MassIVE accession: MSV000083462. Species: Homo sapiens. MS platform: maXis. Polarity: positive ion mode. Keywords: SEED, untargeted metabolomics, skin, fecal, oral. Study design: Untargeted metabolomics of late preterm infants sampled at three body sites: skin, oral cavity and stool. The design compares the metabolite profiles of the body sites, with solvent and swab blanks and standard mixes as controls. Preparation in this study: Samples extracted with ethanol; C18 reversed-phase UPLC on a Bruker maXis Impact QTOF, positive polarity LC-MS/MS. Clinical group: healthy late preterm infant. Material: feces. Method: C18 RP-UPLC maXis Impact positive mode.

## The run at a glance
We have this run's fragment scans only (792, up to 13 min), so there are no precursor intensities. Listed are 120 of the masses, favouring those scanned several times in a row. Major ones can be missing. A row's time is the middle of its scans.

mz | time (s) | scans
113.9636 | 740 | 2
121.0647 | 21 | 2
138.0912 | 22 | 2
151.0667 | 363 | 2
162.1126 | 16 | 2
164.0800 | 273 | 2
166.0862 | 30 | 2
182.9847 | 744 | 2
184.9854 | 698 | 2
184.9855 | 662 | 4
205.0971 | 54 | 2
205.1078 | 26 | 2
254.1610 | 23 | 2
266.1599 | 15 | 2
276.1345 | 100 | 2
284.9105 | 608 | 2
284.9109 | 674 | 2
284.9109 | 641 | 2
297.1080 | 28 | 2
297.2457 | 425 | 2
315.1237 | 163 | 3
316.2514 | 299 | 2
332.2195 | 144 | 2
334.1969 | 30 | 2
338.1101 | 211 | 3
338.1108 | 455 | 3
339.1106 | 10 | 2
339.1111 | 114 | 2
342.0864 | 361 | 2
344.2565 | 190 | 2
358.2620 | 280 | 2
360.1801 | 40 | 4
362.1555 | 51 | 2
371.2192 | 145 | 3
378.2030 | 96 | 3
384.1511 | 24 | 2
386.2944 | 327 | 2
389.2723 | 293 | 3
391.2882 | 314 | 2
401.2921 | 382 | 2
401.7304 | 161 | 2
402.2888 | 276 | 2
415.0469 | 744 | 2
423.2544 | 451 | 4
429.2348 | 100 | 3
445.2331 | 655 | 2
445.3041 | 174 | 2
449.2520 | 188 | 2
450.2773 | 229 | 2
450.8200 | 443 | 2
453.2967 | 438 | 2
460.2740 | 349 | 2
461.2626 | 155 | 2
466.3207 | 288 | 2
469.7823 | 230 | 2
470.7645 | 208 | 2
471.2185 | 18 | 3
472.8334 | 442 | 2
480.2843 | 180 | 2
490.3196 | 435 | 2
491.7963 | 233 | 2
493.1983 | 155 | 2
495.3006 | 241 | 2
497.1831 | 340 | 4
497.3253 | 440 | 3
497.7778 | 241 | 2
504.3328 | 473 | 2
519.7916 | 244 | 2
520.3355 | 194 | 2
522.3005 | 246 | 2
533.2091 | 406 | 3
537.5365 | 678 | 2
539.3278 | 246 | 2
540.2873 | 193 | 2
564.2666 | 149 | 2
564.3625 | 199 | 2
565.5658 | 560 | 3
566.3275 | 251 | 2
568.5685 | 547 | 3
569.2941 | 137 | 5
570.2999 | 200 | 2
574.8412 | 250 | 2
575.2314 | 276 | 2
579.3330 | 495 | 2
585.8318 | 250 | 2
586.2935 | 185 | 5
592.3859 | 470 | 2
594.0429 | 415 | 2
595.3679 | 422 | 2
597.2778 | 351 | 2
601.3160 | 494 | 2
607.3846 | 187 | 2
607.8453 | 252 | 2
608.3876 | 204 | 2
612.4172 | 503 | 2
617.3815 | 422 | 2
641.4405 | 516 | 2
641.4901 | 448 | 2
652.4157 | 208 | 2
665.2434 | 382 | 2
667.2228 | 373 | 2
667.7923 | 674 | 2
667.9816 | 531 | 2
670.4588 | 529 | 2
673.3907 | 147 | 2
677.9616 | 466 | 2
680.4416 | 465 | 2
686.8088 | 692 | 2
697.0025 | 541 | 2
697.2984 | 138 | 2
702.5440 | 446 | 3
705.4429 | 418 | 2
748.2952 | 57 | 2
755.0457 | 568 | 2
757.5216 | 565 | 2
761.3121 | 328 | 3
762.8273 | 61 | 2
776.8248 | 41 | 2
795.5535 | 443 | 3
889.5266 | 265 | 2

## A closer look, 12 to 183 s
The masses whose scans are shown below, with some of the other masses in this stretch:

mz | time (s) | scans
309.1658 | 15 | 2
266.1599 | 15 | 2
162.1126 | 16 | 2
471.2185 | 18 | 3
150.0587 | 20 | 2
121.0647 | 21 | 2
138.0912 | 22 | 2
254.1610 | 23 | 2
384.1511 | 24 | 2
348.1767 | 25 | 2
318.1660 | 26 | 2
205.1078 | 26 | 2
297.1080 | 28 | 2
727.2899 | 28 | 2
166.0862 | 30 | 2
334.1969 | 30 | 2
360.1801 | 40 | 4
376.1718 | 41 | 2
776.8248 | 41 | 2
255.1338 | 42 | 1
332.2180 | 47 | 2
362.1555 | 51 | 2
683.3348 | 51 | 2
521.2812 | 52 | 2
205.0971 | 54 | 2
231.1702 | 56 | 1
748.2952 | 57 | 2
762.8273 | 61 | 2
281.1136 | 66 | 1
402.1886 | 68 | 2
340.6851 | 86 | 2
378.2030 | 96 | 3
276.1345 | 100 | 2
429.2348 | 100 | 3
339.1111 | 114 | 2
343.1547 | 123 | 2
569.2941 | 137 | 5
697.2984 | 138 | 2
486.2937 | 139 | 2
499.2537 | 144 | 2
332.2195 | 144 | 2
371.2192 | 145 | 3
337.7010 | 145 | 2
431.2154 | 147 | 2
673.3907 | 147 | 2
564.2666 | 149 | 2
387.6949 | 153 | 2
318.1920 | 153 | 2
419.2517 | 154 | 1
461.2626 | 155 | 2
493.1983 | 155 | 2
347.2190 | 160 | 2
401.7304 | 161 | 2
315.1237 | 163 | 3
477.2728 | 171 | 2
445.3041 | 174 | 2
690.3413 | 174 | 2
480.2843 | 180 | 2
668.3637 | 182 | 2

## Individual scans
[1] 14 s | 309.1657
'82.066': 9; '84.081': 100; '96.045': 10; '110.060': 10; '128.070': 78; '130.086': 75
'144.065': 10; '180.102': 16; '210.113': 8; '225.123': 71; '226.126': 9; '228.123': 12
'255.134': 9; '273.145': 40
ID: Tentatively fructosyl-lysine, NC(CCCCNCC(=O)C(O)C(O)C(O)CO)C(=O)O (C12H24N2O7, [M+H]+).
Possible structures for C12H24N2O7 [M+H]+ (probability):
- fructosyl-lysine, NC(CCCCNCC(=O)C(O)C(O)C(O)CO)C(=O)O, p=0.63
- something else, p=0.37
Peaks:
- m/z 273.145 C12H21N2O5+ loss of 2 H2O
- m/z 255.134 C12H19N2O4+ loss of 3 H2O
- m/z 228.123 C11H18NO4+
- m/z 225.123 C11H17N2O3+
- m/z 210.113 C11H16NO3+
- m/z 180.102 C10H14NO2+
- m/z 144.065 C6H10NO3+ loss of C6H15NO4
- m/z 130.086 C6H12NO2+ loss of C6H13NO5
- m/z 128.070 C6H10NO2+ loss of C6H15NO5
- m/z 110.060 C6H8NO+
- m/z 96.045 C5H6NO+
- m/z 84.081 C5H10N+
- m/z 82.066 C5H8N+

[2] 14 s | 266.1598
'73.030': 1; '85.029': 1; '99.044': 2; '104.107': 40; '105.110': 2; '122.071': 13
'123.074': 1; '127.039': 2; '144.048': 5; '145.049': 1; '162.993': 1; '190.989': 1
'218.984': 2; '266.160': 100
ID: Tentatively C[N+](C)(C)CCOC1OC(CO)C(O)C(O)C1O or a related isomer (C11H24NO6, [M]+). Class: Organooxygen compounds.
Peaks:
- m/z 266.160 precursor
- m/z 127.039 C6H7O3+
- m/z 104.107 C5H14NO+ loss of C6H10O5
- m/z 99.044 C5H7O2+

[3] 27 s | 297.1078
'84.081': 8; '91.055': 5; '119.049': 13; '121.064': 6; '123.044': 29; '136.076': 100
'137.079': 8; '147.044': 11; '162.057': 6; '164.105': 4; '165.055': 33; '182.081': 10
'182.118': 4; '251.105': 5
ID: Tentatively NC(CC(=O)NC(Cc1ccc(O)cc1)C(=O)O)C(=O)O (C13H16N2O6, [M+H]+).
Possible structures for C13H16N2O6 [M+H]+ (probability):
- NC(CC(=O)NC(Cc1ccc(O)cc1)C(=O)O)C(=O)O, p=0.60
- Aspartyltyrosine, NC(CC(=O)O)C(=O)NC(Cc1ccc(O)cc1)C(=O)O, p=0.12
- NC(CC(=O)OC(=O)C(N)Cc1ccc(O)cc1)C(=O)O, p=0.03
- something else, p=0.25
Peaks:
- m/z 251.105 C12H15N2O4+ loss of CH2O2
- m/z 182.081 C9H12NO3+ loss of C4H5NO3
- m/z 165.055 C9H9O3+ loss of C4H8N2O3
- m/z 162.057 C9H8NO2+ loss of C4H9NO4
- m/z 147.044 C9H7O2+ loss of C4H10N2O4
- m/z 136.076 C8H10NO+ loss of C5H7NO5
- m/z 123.044 C7H7O2+ loss of C6H10N2O4
- m/z 121.064 C8H9O+ loss of C5H8N2O5
- m/z 119.049 C8H7O+ loss of C5H10N2O5
- m/z 91.055 C7H7+
- m/z 84.081 C5H10N+

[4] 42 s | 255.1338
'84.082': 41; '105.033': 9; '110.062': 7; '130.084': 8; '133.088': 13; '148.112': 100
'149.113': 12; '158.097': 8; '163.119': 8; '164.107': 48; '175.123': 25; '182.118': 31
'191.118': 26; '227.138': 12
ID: C12H19N2O4+; most likely C12H18N2O4 as [M+H]+. No structure assigned.
Peaks:
- m/z 227.138 C11H19N2O3+ loss of CO
- m/z 191.118 C11H15N2O+ loss of CH2O2 + H2O
- m/z 182.118 C10H16NO2+ loss of C2H3NO2
- m/z 175.123 C11H15N2+ loss of CH4O4
- m/z 164.107 C10H14NO+ loss of C2H5NO3
- m/z 158.097 C11H12N+
- m/z 148.112 C10H14N+ loss of C2H5NO4
- m/z 133.088 C6H13O3+ loss of C6H6N2O
- m/z 110.062 C6H8NO+ loss of C6H11NO3
- m/z 105.033 C7H5O+ loss of C5H14N2O3
- m/z 84.082 C5H10N+ loss of C7H9NO4

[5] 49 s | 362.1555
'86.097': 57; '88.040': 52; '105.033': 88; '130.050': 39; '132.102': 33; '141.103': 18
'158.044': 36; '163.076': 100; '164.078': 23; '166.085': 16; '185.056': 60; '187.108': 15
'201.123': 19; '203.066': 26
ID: Ion formula probably C14H24N3O8+.
Possible structures for C14H23N3O8 [M+H]+ (probability):
- Asp-Asp-Ile, CCC(C)C(NC(=O)C(CC(=O)O)NC(=O)C(N)CC(=O)O)C(=O)O, p=0.15
- Asp-Asp-Leu, CC(C)CC(NC(=O)C(CC(=O)O)NC(=O)C(N)CC(=O)O)C(=O)O, p=0.13
- something else, p=0.72
Peaks:
- m/z 203.066 C7H11N2O5+ loss of C7H13NO3
- m/z 201.123 C9H17N2O3+ loss of C5H7NO5
- m/z 187.108 C8H15N2O3+ loss of C6H9NO5
- m/z 185.056 C7H9N2O4+ loss of C7H15NO4
- m/z 163.076 C10H11O2+ loss of C4H13N3O6
- m/z 141.103 C7H13N2O+
- m/z 132.102 C6H14NO2+
- m/z 130.050 C5H8NO3+
- m/z 105.033 C7H5O+
- m/z 88.040 C3H6NO2+
- m/z 86.097 C5H12N+

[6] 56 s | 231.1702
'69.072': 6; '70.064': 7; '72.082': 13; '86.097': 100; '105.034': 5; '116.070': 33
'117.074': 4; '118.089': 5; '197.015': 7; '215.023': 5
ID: Tentatively H-Ile-Val-OH, CCC(C)C(N)C(=O)NC(C(=O)O)C(C)C or a related isomer (C11H22N2O3, [M+H]+). Class: Carboxylic acids and derivatives.
Possible structures for C11H22N2O3 [M+H]+ (probability):
- H-Ile-Val-OH, CCC(C)C(N)C(=O)NC(C(=O)O)C(C)C, p=0.11
- Leucylvaline, CC(C)CC(N)C(=O)NC(C(=O)O)C(C)C, p=0.09
- something else, p=0.80
Peaks:
- m/z 116.070 C5H10NO2+ loss of C6H13NO
- m/z 105.034 C7H5O+
- m/z 86.097 C5H12N+ loss of C6H11NO3
- m/z 72.082 C4H10N+ loss of C7H13NO3
- m/z 70.064 C4H8N+ loss of C7H15NO3
- m/z 69.072 C5H9+ loss of C6H14N2O3

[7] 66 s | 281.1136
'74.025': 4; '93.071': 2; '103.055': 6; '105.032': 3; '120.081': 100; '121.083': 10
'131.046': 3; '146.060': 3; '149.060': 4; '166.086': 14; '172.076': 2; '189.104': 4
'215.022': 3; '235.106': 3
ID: Tentatively beta-aspartyl-phenylalanine, NC(CC(=O)NC(Cc1ccccc1)C(=O)O)C(=O)O (C13H16N2O5, [M+H]+).
Possible structures for C13H16N2O5 [M+H]+ (probability):
- beta-aspartyl-phenylalanine, NC(CC(=O)NC(Cc1ccccc1)C(=O)O)C(=O)O, p=0.54
- Asp-Phe, NC(CC(=O)O)C(=O)NC(Cc1ccccc1)C(=O)O, p=0.06
- something else, p=0.40
Peaks:
- m/z 166.086 C9H12NO2+ loss of C4H5NO3
- m/z 149.060 C9H9O2+ loss of C4H8N2O3
- m/z 120.081 C8H10N+ loss of C5H7NO5
- m/z 103.055 C8H7+ loss of C5H10N2O5
- m/z 74.025 C2H4NO2+

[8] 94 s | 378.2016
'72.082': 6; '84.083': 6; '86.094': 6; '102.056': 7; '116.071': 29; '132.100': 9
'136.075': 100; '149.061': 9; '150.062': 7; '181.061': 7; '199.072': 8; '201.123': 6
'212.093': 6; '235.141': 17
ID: Likely Tyr-Val-Pro, CC(C)C(NC(=O)C(N)Cc1ccc(O)cc1)C(=O)N1CCCC1C(=O)O or a close isomer (C19H27N3O5, [M+H]+).
Peaks:
- m/z 212.093 C10H14NO4+ loss of C9H14N2O
- m/z 201.123 C9H17N2O3+ loss of C10H11NO2
- m/z 199.072 C8H11N2O4+ loss of C11H17NO
- m/z 181.061 C8H9N2O3+ loss of C11H19NO2
- m/z 149.061 C9H9O2+
- m/z 136.075 C8H10NO+
- m/z 116.071 C5H10NO2+
- m/z 102.056 C4H8NO2+
- m/z 84.083 C5H10N+
- m/z 72.082 C4H10N+

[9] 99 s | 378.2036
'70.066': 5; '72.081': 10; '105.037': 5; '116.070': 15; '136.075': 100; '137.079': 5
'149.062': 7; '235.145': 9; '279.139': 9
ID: C19H28N3O5+; most likely C19H27N3O5 as [M+H]+. No structure assigned. Class: Carboxylic acids and derivatives.
Possible structures for C19H27N3O5 [M+H]+ (probability):
- Val-Tyr-Pro, CC(C)C(N)C(=O)NC(Cc1ccc(O)cc1)C(=O)N1CCCC1C(=O)O, p=0.27
- Tyr-Val-Pro, CC(C)C(NC(=O)C(N)Cc1ccc(O)cc1)C(=O)N1CCCC1C(=O)O, p=0.20
- something else, p=0.53
Peaks:
- m/z 235.145 C13H19N2O2+ loss of C6H9NO3
- m/z 149.062 C9H9O2+
- m/z 136.075 C8H10NO+
- m/z 116.070 C5H10NO2+
- m/z 72.081 C4H10N+
- m/z 70.066 C4H8N+

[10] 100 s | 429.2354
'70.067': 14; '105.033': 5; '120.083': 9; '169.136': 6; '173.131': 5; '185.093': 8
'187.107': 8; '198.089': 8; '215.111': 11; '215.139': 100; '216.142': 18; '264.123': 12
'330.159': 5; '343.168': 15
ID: C19H33N4O7+; most likely C19H32N4O7 as [M+H]+. No structure assigned. Class: Polypeptides. A better scan would help confirm this.
Possible structures for C19H32N4O7 [M+H]+ (probability):
- CC(C)C(N)C(=O)NC(CC(=O)O)C(=O)N1CCCC1C(=O)NC(C(=O)O)C(C)C (in silico), p=0.15
- something else, p=0.85
Peaks:
- m/z 330.159 C15H24NO7+ loss of C4H9N3
- m/z 215.139 C10H19N2O3+
- m/z 198.089 C8H12N3O3+
- m/z 187.107 C8H15N2O3+
- m/z 185.093 C8H13N2O3+
- m/z 173.131 C8H17N2O2+
- m/z 169.136 C9H17N2O+
- m/z 120.083 C8H10N+
- m/z 70.067 C4H8N+

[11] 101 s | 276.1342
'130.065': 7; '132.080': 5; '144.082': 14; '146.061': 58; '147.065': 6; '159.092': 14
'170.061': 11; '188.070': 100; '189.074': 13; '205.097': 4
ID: Likely Alanyl-tryptophan, CC(N)C(=O)NC(Cc1c[nH]c2ccccc12)C(=O)O or a close isomer (C14H17N3O3, [M+H]+). Class: Carboxylic acids and derivatives.
Peaks:
- m/z 205.097 C11H13N2O2+ loss of C3H5NO
- m/z 188.070 C11H10NO2+ loss of C3H8N2O
- m/z 170.061 C11H8NO+ loss of C3H10N2O2
- m/z 159.092 C10H11N2+ loss of C4H7NO3
- m/z 146.061 C9H8NO+ loss of C5H10N2O2
- m/z 144.082 C10H10N+ loss of C4H8N2O3
- m/z 132.080 C9H10N+ loss of C5H8N2O3
- m/z 130.065 C9H8N+ loss of C5H10N2O3

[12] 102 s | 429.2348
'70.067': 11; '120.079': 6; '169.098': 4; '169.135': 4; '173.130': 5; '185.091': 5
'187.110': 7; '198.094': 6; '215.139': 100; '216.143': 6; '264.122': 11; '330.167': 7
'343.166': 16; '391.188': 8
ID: C19H33N4O7+; most likely C19H32N4O7 as [M+H]+. No structure assigned. Class: Polypeptides. A better scan would help confirm this.
Possible structures for C19H32N4O7 [M+H]+ (probability):
- CC(C)C(N)C(=O)NC(CC(=O)O)C(=O)N1CCCC1C(=O)NC(C(=O)O)C(C)C (in silico), p=0.13
- something else, p=0.87
Peaks:
- m/z 330.167 C14H24N3O6+ loss of C5H9NO
- m/z 215.139 C10H19N2O3+
- m/z 198.094 C13H12NO+
- m/z 187.110 C8H15N2O3+
- m/z 173.130 C8H17N2O2+
- m/z 70.067 C4H8N+

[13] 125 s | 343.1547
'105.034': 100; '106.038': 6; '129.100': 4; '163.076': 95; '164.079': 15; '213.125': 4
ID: Tentatively Di(propylene glycol) dibenzoate, CC(COCC(C)OC(=O)c1ccccc1)OC(=O)c1ccccc1 (C20H22O5, [M+H]+).
Possible structures for C20H22O5 [M+H]+ (probability):
- Di(propylene glycol) dibenzoate, CC(COCC(C)OC(=O)c1ccccc1)OC(=O)c1ccccc1, p=0.61
- 2-(2-benzoyloxypropoxy)propyl benzoate, CC(COC(=O)c1ccccc1)OCC(C)OC(=O)c1ccccc1, p=0.11
- 3-(3-benzoyloxypropoxy)propyl benzoate, O=C(OCCCOCCCOC(=O)c1ccccc1)c1ccccc1, p=0.10
- 2-(1-benzoyloxypropan-2-yloxy)propyl benzoate, CC(COC(=O)c1ccccc1)OC(C)COC(=O)c1ccccc1, p=0.09
- something else, p=0.09
Peaks:
- m/z 163.076 C10H11O2+ loss of C10H12O3
- m/z 105.034 C7H5O+

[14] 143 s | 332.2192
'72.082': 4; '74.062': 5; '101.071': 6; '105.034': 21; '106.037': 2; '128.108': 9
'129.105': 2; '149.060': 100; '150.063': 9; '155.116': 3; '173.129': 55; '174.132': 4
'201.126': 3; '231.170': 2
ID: Ion formula probably C20H30NO3+.
Peaks:
- m/z 149.060 C9H9O2+ loss of C11H21NO
- m/z 128.108 C7H14NO+
- m/z 105.034 C7H5O+
- m/z 74.062 C3H8NO+
- m/z 72.082 C4H10N+

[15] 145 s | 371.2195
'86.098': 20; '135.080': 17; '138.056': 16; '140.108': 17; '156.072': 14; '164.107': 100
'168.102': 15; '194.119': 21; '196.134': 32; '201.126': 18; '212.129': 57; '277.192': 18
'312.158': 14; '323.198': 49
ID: Ion formula probably C18H31N2O6+.
Peaks:
- m/z 323.198 C17H27N2O4+ loss of CH4O2
- m/z 277.192 C16H25N2O2+ loss of C2H6O4
- m/z 212.129 C11H18NO3+ loss of C7H13NO3
- m/z 201.126 C9H17N2O3+ loss of C9H14O3
- m/z 196.134 C11H18NO2+ loss of C7H13NO4
- m/z 194.119 C11H16NO2+ loss of C7H15NO4
- m/z 168.102 C9H14NO2+
- m/z 164.107 C10H14NO+
- m/z 140.108 C8H14NO+
- m/z 138.056 C7H8NO2+
- m/z 135.080 C9H11O+
- m/z 86.098 C5H12N+

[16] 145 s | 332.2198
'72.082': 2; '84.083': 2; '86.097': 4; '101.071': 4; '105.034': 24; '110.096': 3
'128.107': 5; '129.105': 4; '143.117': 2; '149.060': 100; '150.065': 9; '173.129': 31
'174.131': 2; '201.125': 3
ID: C15H30N3O5+; most likely C15H29N3O5 as [M+H]+. No structure assigned. A better scan would help confirm this.
Possible structures for C15H29N3O5 [M+H]+ (probability):
- Thr-Val-Ile, CCC(C)C(NC(=O)C(NC(=O)C(N)C(C)O)C(C)C)C(=O)O, p=0.07
- Thr-Val-Leu, CC(C)CC(NC(=O)C(NC(=O)C(N)C(C)O)C(C)C)C(=O)O, p=0.03
- something else, p=0.90
Peaks:
- m/z 173.129 C8H17N2O2+ loss of C7H13NO3
- m/z 149.060 C9H9O2+
- m/z 129.105 C6H13N2O+
- m/z 128.107 C7H14NO+
- m/z 105.034 C7H5O+
- m/z 101.071 C4H9N2O+
- m/z 86.097 C5H12N+

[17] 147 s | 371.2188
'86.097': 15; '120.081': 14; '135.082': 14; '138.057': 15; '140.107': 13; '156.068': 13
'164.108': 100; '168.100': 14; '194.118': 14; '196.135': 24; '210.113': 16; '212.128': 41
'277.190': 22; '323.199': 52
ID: Ion formula probably C18H31N2O6+.
Peaks:
- m/z 323.199 C17H27N2O4+ loss of CH4O2
- m/z 212.128 C11H18NO3+ loss of C7H13NO3
- m/z 210.113 C11H16NO3+ loss of C7H15NO3
- m/z 196.135 C11H18NO2+ loss of C7H13NO4
- m/z 194.118 C11H16NO2+ loss of C7H15NO4
- m/z 164.108 C10H14NO+
- m/z 140.107 C8H14NO+
- m/z 138.057 C7H8NO2+
- m/z 135.082 C9H11O+
- m/z 120.081 C8H10N+
- m/z 86.097 C5H12N+

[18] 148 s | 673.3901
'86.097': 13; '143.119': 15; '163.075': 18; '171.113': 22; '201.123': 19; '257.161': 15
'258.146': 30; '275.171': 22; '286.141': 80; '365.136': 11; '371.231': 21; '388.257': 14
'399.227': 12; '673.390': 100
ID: Tentatively CCC(C)C(NC(=O)C(CC(=O)O)NC(=O)C(CC(C)C)NC(=O)CN)C(=O)NC(CCC(N)=O)C(=O)NC(CCCCN)C(=O)O or a related isomer (C29H52N8O10, [M+H]+).
Possible structures for C29H52N8O10 [M+H]+ (probability):
- CCC(C)C(NC(=O)C(CC(=O)O)NC(=O)C(CC(C)C)NC(=O)CN)C(=O)NC(CCC(N)=O)C(=O)NC(CCCCN)C(=O)O, p=0.35
- something else, p=0.65
Peaks:
- m/z 673.390 precursor
- m/z 275.171 C11H23N4O4+
- m/z 143.119 C7H15N2O+
- m/z 86.097 C5H12N+

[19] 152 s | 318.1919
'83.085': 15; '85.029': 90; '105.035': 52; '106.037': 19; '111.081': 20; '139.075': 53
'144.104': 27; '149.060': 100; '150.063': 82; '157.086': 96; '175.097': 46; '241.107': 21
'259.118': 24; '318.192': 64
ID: A weak lead: CAR 8:1;O2, C15H27NO6, [M+H]+.
Peaks:
- m/z 318.192 precursor
- m/z 259.118 C12H19O6+ loss of C3H9N
- m/z 241.107 C12H17O5+
- m/z 175.097 C8H15O4+ loss of C7H13NO2
- m/z 157.086 C8H13O3+ loss of C7H15NO3
- m/z 149.060 C9H9O2+
- m/z 144.104 C7H14NO2+ loss of C8H14O4
- m/z 139.075 C8H11O2+ loss of C7H17NO4
- m/z 111.081 C7H11O+
- m/z 105.035 C7H5O+
- m/z 85.029 C4H5O2+
- m/z 83.085 C6H11+

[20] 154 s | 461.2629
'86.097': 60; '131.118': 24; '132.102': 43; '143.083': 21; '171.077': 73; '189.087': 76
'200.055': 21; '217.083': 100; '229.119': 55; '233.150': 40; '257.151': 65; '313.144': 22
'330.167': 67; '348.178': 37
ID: C20H37N4O8+; most likely C20H36N4O8 as [M+H]+. No structure assigned. A better scan would help confirm this.
Peaks:
- m/z 348.178 C14H26N3O7+ loss of C6H11NO
- m/z 330.167 C14H24N3O6+ loss of C6H13NO2
- m/z 257.151 C12H21N2O4+
- m/z 233.150 C10H21N2O4+
- m/z 229.119 C10H17N2O4+
- m/z 217.083 C8H13N2O5+
- m/z 189.087 C7H13N2O4+
- m/z 171.077 C7H11N2O3+
- m/z 143.083 C6H11N2O2+
- m/z 132.102 C6H14NO2+
- m/z 131.118 C6H15N2O+
- m/z 86.097 C5H12N+

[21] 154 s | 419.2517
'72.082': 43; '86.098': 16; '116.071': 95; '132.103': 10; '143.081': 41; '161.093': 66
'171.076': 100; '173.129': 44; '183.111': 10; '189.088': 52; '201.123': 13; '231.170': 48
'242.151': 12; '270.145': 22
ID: Tentatively CC(C)CC(NC(=O)C(NC(=O)C(NC(=O)C(N)CO)C(C)O)C(C)C)C(=O)O or a related isomer (C18H34N4O7, [M+H]+). Class: Carboxylic acids and derivatives.
Possible structures for C18H34N4O7 [M+H]+ (probability):
- CC(C)CC(NC(=O)C(NC(=O)C(NC(=O)C(N)CO)C(C)O)C(C)C)C(=O)O, p=0.22
- CCC(C)C(NC(=O)C(NC(=O)C(NC(=O)C(N)CO)C(C)O)C(C)C)C(=O)O (in silico), p=0.04
- something else, p=0.74
Peaks:
- m/z 270.145 C12H20N3O4+ loss of C6H15NO3
- m/z 242.151 C11H20N3O3+ loss of C7H15NO4
- m/z 231.170 C11H23N2O3+ loss of C7H12N2O4
- m/z 201.123 C9H17N2O3+
- m/z 189.088 C7H13N2O4+
- m/z 183.111 C4H15N4O4+
- m/z 173.129 C8H17N2O2+
- m/z 171.076 C7H11N2O3+
- m/z 161.093 C6H13N2O3+
- m/z 143.081 C6H11N2O2+
- m/z 132.103 C6H14NO2+
- m/z 116.071 C5H10NO2+
- m/z 86.098 C5H12N+
- m/z 72.082 C4H10N+

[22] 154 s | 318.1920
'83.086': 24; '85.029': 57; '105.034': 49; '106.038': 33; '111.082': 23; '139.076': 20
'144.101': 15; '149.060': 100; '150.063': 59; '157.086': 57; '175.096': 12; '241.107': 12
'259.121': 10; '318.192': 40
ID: A weak lead: CAR 8:1;O2, C15H27NO6, [M+H]+.
Peaks:
- m/z 318.192 precursor
- m/z 259.121 C12H19O6+ loss of C3H9N
- m/z 241.107 C12H17O5+
- m/z 175.096 C8H15O4+ loss of C7H13NO2
- m/z 157.086 C8H13O3+ loss of C7H15NO3
- m/z 149.060 C9H9O2+
- m/z 144.101 C7H14NO2+ loss of C8H14O4
- m/z 139.076 C8H11O2+ loss of C7H17NO4
- m/z 111.082 C7H11O+
- m/z 105.034 C7H5O+
- m/z 85.029 C4H5O2+
- m/z 83.086 C6H11+

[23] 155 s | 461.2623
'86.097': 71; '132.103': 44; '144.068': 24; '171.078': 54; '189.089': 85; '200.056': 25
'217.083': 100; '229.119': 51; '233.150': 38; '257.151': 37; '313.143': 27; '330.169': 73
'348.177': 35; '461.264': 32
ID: C20H37N4O8+; most likely C20H36N4O8 as [M+H]+. No structure assigned. A better scan would help confirm this.
Peaks:
- m/z 461.264 precursor
- m/z 348.177 C14H26N3O7+ loss of C6H11NO
- m/z 257.151 C12H21N2O4+
- m/z 233.150 C10H21N2O4+
- m/z 217.083 C8H13N2O5+
- m/z 200.056 C8H10NO5+
- m/z 189.089 C7H13N2O4+
- m/z 171.078 C7H11N2O3+
- m/z 144.068 C6H10NO3+
- m/z 132.103 C6H14NO2+
- m/z 86.097 C5H12N+

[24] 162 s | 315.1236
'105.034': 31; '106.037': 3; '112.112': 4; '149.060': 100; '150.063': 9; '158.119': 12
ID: Likely Diethylene glycol dibenzoate, O=C(OCCOCCOC(=O)c1ccccc1)c1ccccc1 or a close isomer (C18H18O5, [M+H]+).
Possible structures for C18H18O5 [M+H]+ (probability):
- Diethylene glycol dibenzoate, O=C(OCCOCCOC(=O)c1ccccc1)c1ccccc1, p=0.48
- something else, p=0.52
Peaks:
- m/z 149.060 C9H9O2+ loss of C9H10O3
- m/z 105.034 C7H5O+

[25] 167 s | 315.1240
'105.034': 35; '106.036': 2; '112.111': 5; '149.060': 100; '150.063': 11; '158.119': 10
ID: Likely Diethylene glycol dibenzoate, O=C(OCCOCCOC(=O)c1ccccc1)c1ccccc1 or a close isomer (C18H18O5, [M+H]+).
Possible structures for C18H18O5 [M+H]+ (probability):
- Diethylene glycol dibenzoate, O=C(OCCOCCOC(=O)c1ccccc1)c1ccccc1, p=0.48
- something else, p=0.52
Peaks:
- m/z 149.060 C9H9O2+ loss of C9H10O3
- m/z 105.034 C7H5O+

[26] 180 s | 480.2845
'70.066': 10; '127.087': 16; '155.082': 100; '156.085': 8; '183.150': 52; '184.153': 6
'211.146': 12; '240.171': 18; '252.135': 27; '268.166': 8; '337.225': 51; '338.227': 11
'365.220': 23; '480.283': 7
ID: Tentatively CCC(C)C(NC(=O)C1CCCN1C(=O)CNC(=O)C1CCCN1)C(=O)N1CCCC1C(=O)O or a related isomer (C23H37N5O6, [M+H]+). Class: Polypeptides.
Peaks:
- m/z 480.283 precursor
- m/z 365.220 C18H29N4O4+ loss of C5H9NO2
- m/z 337.225 C17H29N4O3+ loss of C6H9NO3
- m/z 252.135 C12H18N3O3+
- m/z 211.146 C11H19N2O2+
- m/z 183.150 C10H19N2O+
- m/z 155.082 C7H11N2O2+
- m/z 127.087 C6H11N2O+
- m/z 70.066 C4H8N+

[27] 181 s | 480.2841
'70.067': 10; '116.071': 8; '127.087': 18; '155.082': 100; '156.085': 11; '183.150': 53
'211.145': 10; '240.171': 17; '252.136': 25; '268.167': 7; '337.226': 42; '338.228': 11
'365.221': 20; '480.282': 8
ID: Tentatively CCC(C)C(NC(=O)C1CCCN1C(=O)CNC(=O)C1CCCN1)C(=O)N1CCCC1C(=O)O or a related isomer (C23H37N5O6, [M+H]+). Class: Polypeptides.
Peaks:
- m/z 480.282 precursor
- m/z 365.221 C18H29N4O4+ loss of C5H9NO2
- m/z 337.226 C17H29N4O3+ loss of C6H9NO3
- m/z 268.167 C13H22N3O3+
- m/z 252.136 C12H18N3O3+
- m/z 211.145 C11H19N2O2+
- m/z 183.150 C10H19N2O+
- m/z 155.082 C7H11N2O2+
- m/z 127.087 C6H11N2O+
- m/z 116.071 C5H10NO2+
- m/z 70.067 C4H8N+

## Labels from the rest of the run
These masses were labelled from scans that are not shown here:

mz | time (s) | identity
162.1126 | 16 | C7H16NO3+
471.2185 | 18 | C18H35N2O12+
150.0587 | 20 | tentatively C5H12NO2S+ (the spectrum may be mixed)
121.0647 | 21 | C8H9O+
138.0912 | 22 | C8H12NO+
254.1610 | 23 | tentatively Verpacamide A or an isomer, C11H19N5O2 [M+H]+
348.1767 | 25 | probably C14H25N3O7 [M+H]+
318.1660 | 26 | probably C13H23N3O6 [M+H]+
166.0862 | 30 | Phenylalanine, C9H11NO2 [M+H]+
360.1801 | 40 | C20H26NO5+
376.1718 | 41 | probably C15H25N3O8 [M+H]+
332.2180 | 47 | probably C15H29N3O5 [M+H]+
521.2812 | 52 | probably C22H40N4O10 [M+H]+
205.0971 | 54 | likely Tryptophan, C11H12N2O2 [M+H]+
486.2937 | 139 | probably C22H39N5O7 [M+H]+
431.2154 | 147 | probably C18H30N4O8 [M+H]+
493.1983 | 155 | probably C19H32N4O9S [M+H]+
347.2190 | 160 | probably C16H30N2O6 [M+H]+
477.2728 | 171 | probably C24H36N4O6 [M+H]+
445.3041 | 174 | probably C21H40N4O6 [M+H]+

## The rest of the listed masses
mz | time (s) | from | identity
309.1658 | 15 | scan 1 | tentatively fructosyl-lysine, C12H24N2O7 [M+H]+
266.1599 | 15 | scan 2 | tentatively C[N+](C)(C)CCOC1OC(CO)C(O)C(O)C1O or an isomer, C11H24NO6 [M]+
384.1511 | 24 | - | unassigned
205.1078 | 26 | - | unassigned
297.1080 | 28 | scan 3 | tentatively NC(CC(=O)NC(Cc1ccc(O)cc1)C(=O)O)C(=O)O, C13H16N2O6 [M+H]+
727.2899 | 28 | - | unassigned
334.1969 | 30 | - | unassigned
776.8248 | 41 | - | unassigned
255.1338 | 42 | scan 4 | probably C12H18N2O4 [M+H]+
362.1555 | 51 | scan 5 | tentatively C14H24N3O8+
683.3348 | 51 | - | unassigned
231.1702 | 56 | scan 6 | tentatively H-Ile-Val-OH or an isomer, C11H22N2O3 [M+H]+
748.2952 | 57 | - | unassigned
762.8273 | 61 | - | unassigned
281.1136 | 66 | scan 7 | tentatively beta-aspartyl-phenylalanine, C13H16N2O5 [M+H]+
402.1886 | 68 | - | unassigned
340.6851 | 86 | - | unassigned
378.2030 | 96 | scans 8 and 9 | likely Tyr-Val-Pro or an isomer, C19H27N3O5 [M+H]+
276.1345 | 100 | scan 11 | likely Alanyl-tryptophan or an isomer, C14H17N3O3 [M+H]+
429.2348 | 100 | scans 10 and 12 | probably C19H32N4O7 [M+H]+
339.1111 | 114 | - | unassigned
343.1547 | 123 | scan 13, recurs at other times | tentatively Di(propylene glycol) dibenzoate, C20H22O5 [M+H]+, usually a lab contaminant (perhaps background, or a peak's tail)
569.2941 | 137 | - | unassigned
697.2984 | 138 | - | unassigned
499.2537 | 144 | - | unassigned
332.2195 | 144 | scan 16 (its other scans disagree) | probably C15H29N3O5 [M+H]+
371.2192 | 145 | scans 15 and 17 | tentatively C18H31N2O6+
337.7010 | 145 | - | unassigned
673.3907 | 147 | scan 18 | tentatively CCC(C)C(NC(=O)C(CC(=O)O)NC(=O)C(CC(C)C)NC(=O)CN)C(=O)NC(CCC(N)=O)C(=O)NC(CCCCN)C(=O)O or an isomer, C29H52N8O10 [M+H]+
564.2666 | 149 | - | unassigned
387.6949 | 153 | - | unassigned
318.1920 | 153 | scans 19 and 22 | tentatively CAR 8:1;O2, C15H27NO6 [M+H]+
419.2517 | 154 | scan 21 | tentatively CC(C)CC(NC(=O)C(NC(=O)C(NC(=O)C(N)CO)C(C)O)C(C)C)C(=O)O or an isomer, C18H34N4O7 [M+H]+
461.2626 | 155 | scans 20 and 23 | probably C20H36N4O8 [M+H]+
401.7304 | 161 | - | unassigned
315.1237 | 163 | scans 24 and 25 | likely Diethylene glycol dibenzoate or an isomer, C18H18O5 [M+H]+, usually a lab contaminant
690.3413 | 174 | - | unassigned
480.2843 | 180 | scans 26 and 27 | tentatively CCC(C)C(NC(=O)C1CCCN1C(=O)CNC(=O)C1CCCN1)C(=O)N1CCCC1C(=O)O or an isomer, C23H37N5O6 [M+H]+
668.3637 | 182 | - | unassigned